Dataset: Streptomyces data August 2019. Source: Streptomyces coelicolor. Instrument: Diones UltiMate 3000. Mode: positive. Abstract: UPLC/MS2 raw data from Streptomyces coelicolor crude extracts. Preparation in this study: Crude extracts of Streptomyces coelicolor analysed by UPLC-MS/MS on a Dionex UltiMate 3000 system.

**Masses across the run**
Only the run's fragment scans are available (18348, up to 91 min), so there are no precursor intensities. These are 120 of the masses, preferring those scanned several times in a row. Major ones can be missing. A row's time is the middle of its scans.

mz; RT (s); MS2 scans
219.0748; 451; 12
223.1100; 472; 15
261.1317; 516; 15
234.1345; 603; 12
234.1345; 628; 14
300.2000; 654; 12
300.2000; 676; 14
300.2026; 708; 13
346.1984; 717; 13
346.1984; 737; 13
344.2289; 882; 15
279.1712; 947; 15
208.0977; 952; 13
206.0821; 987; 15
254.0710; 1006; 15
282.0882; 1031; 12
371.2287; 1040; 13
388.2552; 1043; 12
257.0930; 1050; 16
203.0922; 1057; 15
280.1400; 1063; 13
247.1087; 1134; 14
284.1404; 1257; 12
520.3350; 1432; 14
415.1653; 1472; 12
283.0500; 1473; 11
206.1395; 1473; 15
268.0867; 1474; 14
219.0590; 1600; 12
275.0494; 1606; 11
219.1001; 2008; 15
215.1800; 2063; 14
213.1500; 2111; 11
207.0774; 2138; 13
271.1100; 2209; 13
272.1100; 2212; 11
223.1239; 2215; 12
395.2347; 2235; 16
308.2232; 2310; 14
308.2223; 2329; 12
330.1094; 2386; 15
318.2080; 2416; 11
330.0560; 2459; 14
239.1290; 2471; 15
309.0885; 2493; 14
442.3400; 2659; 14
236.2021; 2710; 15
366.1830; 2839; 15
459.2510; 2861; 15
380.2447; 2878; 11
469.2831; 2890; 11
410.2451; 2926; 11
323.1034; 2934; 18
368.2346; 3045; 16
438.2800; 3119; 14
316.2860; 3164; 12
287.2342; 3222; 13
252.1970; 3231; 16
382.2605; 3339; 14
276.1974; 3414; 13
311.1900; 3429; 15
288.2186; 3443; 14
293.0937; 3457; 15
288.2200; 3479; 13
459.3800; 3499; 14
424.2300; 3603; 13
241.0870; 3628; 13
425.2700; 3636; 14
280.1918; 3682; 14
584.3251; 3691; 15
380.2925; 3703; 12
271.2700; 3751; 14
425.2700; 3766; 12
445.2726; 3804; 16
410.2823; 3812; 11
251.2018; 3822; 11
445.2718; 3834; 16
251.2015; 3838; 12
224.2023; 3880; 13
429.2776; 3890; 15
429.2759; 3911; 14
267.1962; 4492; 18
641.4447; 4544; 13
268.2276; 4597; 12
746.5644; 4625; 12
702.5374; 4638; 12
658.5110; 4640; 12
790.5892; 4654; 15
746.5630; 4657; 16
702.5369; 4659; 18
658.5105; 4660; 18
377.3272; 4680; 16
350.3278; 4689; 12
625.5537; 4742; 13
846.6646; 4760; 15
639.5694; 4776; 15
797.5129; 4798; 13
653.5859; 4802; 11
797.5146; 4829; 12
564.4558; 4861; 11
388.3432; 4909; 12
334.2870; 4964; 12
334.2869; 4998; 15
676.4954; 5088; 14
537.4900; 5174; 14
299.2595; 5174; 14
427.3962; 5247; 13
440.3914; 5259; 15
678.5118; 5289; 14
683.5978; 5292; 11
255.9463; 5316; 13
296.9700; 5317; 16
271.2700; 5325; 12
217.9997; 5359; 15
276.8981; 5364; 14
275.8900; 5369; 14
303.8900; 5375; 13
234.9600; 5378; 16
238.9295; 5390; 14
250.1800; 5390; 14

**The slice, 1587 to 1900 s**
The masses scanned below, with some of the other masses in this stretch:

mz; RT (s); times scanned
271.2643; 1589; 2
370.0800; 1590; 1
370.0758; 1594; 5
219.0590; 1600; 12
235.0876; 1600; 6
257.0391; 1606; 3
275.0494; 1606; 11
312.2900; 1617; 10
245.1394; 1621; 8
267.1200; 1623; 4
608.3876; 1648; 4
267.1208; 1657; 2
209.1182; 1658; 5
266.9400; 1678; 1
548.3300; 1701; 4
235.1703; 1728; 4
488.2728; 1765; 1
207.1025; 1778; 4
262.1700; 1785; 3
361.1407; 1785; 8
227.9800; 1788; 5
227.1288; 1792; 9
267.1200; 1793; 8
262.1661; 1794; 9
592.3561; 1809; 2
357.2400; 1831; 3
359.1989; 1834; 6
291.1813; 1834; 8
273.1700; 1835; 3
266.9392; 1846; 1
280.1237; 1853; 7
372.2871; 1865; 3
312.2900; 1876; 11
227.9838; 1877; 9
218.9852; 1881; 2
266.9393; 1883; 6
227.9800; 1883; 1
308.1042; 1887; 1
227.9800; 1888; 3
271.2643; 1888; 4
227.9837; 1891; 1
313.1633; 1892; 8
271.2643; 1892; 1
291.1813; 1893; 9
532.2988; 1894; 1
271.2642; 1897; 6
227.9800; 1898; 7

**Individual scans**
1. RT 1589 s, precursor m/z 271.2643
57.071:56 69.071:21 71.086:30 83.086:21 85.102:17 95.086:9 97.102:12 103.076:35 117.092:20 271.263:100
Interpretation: Likely formula C17H34O2 ([M+H]+, ion C17H35O2+). Likely class: Fatty Acyls.
Ranked candidates for C17H34O2 [M+H]+:
  Methyl hexadecanoate, CCCCCCCCCCCCCCCC(=O)OC (0.38)
  something else (0.62)
Peak assignments:
  m/z 57.071 C4H9+
  m/z 69.071 C5H9+
  m/z 71.086 C5H11+
  m/z 83.086 C6H11+
  m/z 85.102 C6H13+
  m/z 95.086 C7H11+
  m/z 97.102 C7H13+
  m/z 103.076 C5H11O2+
  m/z 117.092 C6H13O2+
  m/z 271.263 precursor

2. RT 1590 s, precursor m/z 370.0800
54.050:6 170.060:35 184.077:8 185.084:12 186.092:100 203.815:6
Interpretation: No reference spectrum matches. No confident formula.

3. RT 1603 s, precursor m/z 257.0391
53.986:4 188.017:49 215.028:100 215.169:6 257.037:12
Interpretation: The ion is C13H9N2O2S+. This ion alone may not settle the call.
Peak assignments:
  m/z 188.017 C10H6NOS+ loss of C3H3NO
  m/z 215.028 C11H7N2OS+ loss of C2H2O
  m/z 257.037 precursor

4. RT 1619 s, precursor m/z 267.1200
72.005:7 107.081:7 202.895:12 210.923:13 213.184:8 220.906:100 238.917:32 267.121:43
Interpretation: The ion is C12H20NaO5+. This ion alone may not settle the call. Much of the strong signal is not assigned to this ion.

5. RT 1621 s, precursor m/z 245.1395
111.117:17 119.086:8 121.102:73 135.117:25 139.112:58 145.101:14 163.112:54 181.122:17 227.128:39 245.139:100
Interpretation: Likely formula C12H20O5 ([M+H]+, ion C12H21O5+).
Ranked candidates for C12H20O5 [M+H]+:
  Pandangolide 1a, CC1CCCCCC(O)C(=O)C(O)CC(=O)O1 (0.09)
  6-[5-(carboxymethyl)oxolan-2-yl]hexanoic acid, O=C(O)CCCCCC1CCC(CC(=O)O)O1 (0.05)
  O=C(O)CCCCCCCC1OC(=O)CC1O (0.03)
  something else (0.83)
Peak assignments:
  m/z 111.117 C8H15+
  m/z 119.086 C9H11+
  m/z 121.102 C9H13+
  m/z 135.117 C10H15+
  m/z 139.112 C9H15O+
  m/z 145.101 C11H13+
  m/z 163.112 C11H15O+
  m/z 227.128 C12H19O4+ loss of H2O
  m/z 245.139 precursor

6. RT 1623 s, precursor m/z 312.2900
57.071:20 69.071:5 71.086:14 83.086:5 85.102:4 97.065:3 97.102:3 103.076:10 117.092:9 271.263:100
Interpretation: Ion formula probably C19H38NO2+.

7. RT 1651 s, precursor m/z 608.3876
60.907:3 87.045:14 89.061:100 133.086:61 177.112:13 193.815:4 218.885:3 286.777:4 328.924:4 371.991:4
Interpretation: Best structure, with high confidence: HO-PEG13-OH, OCCOCCOCCOCCOCCOCCOCCOCCOCCOCCOCCOCCOCCO (C26H54O14, [M+NH4]+). Likely class: Organooxygen compounds.
Ranked candidates for C26H54O14 [M+NH4]+:
  HO-PEG13-OH, OCCOCCOCCOCCOCCOCCOCCOCCOCCOCCOCCOCCOCCO (0.96)
  something else (0.04)
Peak assignments:
  m/z 87.045 C4H7O2+
  m/z 89.061 C4H9O2+ (*CCOCCO)
  m/z 133.086 C6H13O3+ (*CCOCCOCCO)
  m/z 177.112 C8H17O4+ (*CCOCCOCCOCCO)

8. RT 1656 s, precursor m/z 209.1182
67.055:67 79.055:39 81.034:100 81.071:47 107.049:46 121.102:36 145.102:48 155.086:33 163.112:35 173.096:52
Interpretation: The ion is C12H17O3+.
Peak assignments:
  m/z 67.055 C5H7+
  m/z 79.055 C6H7+
  m/z 81.034 C5H5O+
  m/z 81.071 C6H9+
  m/z 107.049 C7H7O+
  m/z 121.102 C9H13+ loss of C3H4O3
  m/z 145.102 C11H13+ loss of CH2O2 + H2O
  m/z 155.086 C12H11+ loss of 3 H2O
  m/z 163.112 C11H15O+ loss of CH2O2
  m/z 173.096 C12H13O+ loss of 2 H2O

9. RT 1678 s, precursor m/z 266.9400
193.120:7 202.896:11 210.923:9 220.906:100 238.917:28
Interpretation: Likely inorganic or metal-containing ion.

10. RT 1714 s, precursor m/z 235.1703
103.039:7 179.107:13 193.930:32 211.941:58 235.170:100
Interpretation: Ion formula probably C15H23O2+.

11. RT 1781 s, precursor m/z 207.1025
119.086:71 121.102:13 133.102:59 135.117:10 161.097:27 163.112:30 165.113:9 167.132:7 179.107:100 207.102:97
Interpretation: The ion is C12H15O3+.
Peak assignments:
  m/z 119.086 C9H11+ loss of C3H4O3
  m/z 121.102 C9H13+ loss of C3H2O3
  m/z 133.102 C10H13+ loss of C2H2O3
  m/z 135.117 C10H15+ loss of C2O3
  m/z 161.097 C11H13O+ loss of CH2O2
  m/z 163.112 C11H15O+ loss of CO2
  m/z 207.102 precursor

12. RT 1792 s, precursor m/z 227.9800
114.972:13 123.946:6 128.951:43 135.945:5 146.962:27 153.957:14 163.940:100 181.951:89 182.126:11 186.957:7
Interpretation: Likely inorganic or metal-containing ion.

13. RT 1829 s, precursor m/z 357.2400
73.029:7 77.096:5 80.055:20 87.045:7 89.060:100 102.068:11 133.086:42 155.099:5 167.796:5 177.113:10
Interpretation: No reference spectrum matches. No confident formula. Fragments with one fitting formula: 89.060 C4H9O2+, 87.045 C4H7O2+, 73.029 C3H5O2+. Commonly read as 89.060 (polyethylene glycol unit), though other structures fit.

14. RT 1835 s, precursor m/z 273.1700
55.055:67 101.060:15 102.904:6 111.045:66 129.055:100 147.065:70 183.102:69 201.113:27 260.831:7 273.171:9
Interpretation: Ion formula probably C14H25O5+. This ion alone may not settle the call.
Peak assignments:
  m/z 55.055 C4H7+
  m/z 101.060 C5H9O2+
  m/z 111.045 C6H7O2+
  m/z 129.055 C6H9O3+
  m/z 147.065 C6H11O4+
  m/z 183.102 C10H15O3+ loss of C4H10O2
  m/z 201.113 C10H17O4+ loss of C4H8O
  m/z 273.171 precursor

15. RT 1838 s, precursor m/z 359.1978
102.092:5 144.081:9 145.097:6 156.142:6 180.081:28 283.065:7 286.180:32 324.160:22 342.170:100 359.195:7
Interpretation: Likely formula C20H26N2O4 ([M+H]+, ion C20H27N2O4+).

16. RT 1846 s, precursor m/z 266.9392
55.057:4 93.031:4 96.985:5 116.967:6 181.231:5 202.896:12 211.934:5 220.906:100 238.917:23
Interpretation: Likely inorganic or metal-containing ion.

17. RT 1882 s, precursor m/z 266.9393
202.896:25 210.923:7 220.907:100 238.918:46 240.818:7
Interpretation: Likely inorganic or metal-containing ion.

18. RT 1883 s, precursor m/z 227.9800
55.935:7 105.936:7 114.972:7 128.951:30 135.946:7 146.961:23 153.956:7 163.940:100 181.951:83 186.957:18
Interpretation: Likely inorganic or metal-containing ion.

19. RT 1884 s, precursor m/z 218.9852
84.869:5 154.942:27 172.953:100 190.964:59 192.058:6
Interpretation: Likely inorganic or metal-containing ion.

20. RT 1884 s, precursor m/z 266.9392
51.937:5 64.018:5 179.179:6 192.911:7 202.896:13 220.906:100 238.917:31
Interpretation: Likely inorganic or metal-containing ion.

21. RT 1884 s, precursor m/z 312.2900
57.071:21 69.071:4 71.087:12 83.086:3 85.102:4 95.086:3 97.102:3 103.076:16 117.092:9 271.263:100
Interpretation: Ion formula probably C19H38NO2+.

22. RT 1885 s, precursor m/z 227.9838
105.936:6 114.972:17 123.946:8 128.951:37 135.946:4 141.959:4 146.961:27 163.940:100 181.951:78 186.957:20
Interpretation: Likely inorganic or metal-containing ion.

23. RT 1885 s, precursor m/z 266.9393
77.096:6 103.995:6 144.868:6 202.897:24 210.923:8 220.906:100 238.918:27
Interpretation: Likely inorganic or metal-containing ion.

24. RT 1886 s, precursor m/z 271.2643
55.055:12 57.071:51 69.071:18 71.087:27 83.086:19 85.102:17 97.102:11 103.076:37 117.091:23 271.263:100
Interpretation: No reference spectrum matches. No confident formula. Fragments with one fitting formula: 103.076 C5H11O2+, 97.102 C7H13+, 85.102 C6H13+, 83.086 C6H11+, 71.087 C5H11+, 69.071 C5H9+.

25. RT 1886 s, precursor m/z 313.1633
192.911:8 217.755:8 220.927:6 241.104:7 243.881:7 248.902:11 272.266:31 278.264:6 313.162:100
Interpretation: The ion is C14H26NaO6+. This ion alone may not settle the call.

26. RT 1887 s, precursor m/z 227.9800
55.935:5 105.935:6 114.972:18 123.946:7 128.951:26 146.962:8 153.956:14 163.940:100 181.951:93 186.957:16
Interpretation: Likely inorganic or metal-containing ion.

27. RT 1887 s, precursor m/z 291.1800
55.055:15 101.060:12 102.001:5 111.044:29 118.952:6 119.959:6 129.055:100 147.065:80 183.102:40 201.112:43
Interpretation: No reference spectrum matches. No confident formula. Fragments with one fitting formula: 101.060 C5H9O2+.

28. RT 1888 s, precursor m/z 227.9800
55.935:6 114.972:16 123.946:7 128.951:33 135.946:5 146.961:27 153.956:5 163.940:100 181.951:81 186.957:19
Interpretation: Likely inorganic or metal-containing ion.

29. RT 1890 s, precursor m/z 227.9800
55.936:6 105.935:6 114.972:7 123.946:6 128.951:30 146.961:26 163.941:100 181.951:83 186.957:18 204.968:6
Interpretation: Likely inorganic or metal-containing ion.

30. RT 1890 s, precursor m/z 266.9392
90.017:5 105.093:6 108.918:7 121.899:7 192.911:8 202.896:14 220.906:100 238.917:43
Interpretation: Likely inorganic or metal-containing ion.

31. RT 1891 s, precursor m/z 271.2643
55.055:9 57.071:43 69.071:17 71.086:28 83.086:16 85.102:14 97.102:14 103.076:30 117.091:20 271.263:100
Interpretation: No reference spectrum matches. No confident formula. Fragments with one fitting formula: 117.091 C6H13O2+, 103.076 C5H11O2+, 97.102 C7H13+, 85.102 C6H13+, 83.086 C6H11+, 71.086 C5H11+, 69.071 C5H9+, 55.055 C4H7+.

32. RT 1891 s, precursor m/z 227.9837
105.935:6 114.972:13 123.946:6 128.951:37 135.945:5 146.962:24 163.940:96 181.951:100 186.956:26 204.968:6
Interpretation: Likely inorganic or metal-containing ion.

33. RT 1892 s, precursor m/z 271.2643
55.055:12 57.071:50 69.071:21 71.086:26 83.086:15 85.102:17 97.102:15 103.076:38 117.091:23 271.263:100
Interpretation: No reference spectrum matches. No confident formula. Fragments with one fitting formula: 117.091 C6H13O2+, 103.076 C5H11O2+, 97.102 C7H13+, 85.102 C6H13+, 83.086 C6H11+, 71.086 C5H11+, 69.071 C5H9+.

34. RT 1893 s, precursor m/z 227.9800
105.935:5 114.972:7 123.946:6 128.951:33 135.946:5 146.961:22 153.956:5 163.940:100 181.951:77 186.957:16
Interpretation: Likely inorganic or metal-containing ion.

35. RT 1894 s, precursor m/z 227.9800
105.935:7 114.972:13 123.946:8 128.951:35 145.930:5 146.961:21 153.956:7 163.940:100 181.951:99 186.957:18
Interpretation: Likely inorganic or metal-containing ion.

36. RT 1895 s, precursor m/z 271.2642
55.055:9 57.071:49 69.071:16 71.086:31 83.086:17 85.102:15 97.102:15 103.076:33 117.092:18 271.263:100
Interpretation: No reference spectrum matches. No confident formula. Fragments with one fitting formula: 117.092 C6H13O2+, 103.076 C5H11O2+, 97.102 C7H13+, 85.102 C6H13+, 83.086 C6H11+, 71.086 C5H11+, 69.071 C5H9+.

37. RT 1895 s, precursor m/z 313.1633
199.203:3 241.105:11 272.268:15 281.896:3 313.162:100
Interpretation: The ion is C14H26NaO6+. This ion alone may not settle the call.

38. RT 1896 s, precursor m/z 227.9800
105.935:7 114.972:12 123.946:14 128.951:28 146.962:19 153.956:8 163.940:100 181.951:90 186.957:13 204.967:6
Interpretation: Likely inorganic or metal-containing ion.

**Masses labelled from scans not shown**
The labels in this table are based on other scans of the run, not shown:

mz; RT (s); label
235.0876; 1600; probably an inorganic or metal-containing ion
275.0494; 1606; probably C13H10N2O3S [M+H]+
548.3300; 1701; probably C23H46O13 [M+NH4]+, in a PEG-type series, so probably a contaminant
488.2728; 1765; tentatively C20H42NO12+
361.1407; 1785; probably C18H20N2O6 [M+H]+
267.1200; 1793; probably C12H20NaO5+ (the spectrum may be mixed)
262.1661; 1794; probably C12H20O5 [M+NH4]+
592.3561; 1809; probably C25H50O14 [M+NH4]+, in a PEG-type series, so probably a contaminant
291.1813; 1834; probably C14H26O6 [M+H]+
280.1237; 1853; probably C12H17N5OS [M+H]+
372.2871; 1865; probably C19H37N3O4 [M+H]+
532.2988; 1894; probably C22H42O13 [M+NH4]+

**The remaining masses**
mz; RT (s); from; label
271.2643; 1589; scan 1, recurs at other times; probably C17H34O2 [M+H]+ (perhaps background, or a peak's tail)
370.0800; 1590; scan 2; no label
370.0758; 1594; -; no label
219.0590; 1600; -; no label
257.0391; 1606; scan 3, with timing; probably [M+H-H2O]+ of the molecule that gives 275.0494 (C13H10N2O3S)
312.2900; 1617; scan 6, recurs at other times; tentatively C19H38NO2+ (perhaps background, or a peak's tail)
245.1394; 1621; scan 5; probably C12H20O5 [M+H]+
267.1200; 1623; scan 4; probably C12H20NaO5+ (the spectrum may be mixed)
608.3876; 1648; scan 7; HO-PEG13-OH, C26H54O14 [M+NH4]+, usually a lab contaminant
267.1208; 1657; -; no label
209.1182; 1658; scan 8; C12H17O3+
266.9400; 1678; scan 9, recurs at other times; probably an inorganic or metal-containing ion (perhaps background, or a peak's tail)
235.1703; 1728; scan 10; tentatively C15H23O2+
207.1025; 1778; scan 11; C12H15O3+
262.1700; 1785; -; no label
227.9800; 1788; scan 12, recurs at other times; probably an inorganic or metal-containing ion (perhaps background, or a peak's tail)
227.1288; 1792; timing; probably [M+H-H2O]+ of the molecule that gives 262.1661 (C12H20O5)
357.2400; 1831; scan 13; no label
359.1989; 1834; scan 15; probably C20H26N2O4 [M+H]+
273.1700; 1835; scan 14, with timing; probably [M+H-H2O]+ of the molecule that gives 291.1813 (C14H26O6)
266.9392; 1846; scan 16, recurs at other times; probably an inorganic or metal-containing ion (perhaps background, or a peak's tail)
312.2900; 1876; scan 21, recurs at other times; tentatively C19H38NO2+ (perhaps background, or a peak's tail)
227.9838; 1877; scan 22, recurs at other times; probably an inorganic or metal-containing ion (perhaps background, or a peak's tail)
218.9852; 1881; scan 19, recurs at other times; probably an inorganic or metal-containing ion (perhaps background, or a peak's tail)
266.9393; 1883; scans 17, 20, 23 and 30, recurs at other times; probably an inorganic or metal-containing ion (perhaps background, or a peak's tail)
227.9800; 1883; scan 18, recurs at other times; probably an inorganic or metal-containing ion (perhaps background, or a peak's tail)
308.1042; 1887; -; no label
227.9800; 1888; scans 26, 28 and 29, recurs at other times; probably an inorganic or metal-containing ion (perhaps background, or a peak's tail)
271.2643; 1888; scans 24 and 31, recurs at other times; no label (perhaps background, or a peak's tail)
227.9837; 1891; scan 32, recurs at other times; probably an inorganic or metal-containing ion (perhaps background, or a peak's tail)
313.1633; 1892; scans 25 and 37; probably C14H26NaO6+
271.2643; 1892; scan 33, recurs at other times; no label (perhaps background, or a peak's tail)
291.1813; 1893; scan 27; no label
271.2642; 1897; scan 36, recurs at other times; no label (perhaps background, or a peak's tail)
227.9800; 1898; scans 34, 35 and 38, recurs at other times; probably an inorganic or metal-containing ion (perhaps background, or a peak's tail)

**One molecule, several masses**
- At 1606 s, 2 masses probably come from one molecule, C13H10N2O3S: 275.0494 [M+H]+ and 257.0391 [M+H-H2O]+.
- At 1794 s, 2 masses probably come from one molecule, C12H20O5: 262.1661 [M+NH4]+ and 227.1288 [M+H-H2O]+.
- At 1834 s, 2 masses probably come from one molecule, C14H26O6: 291.1813 [M+H]+ and 273.1700 [M+H-H2O]+.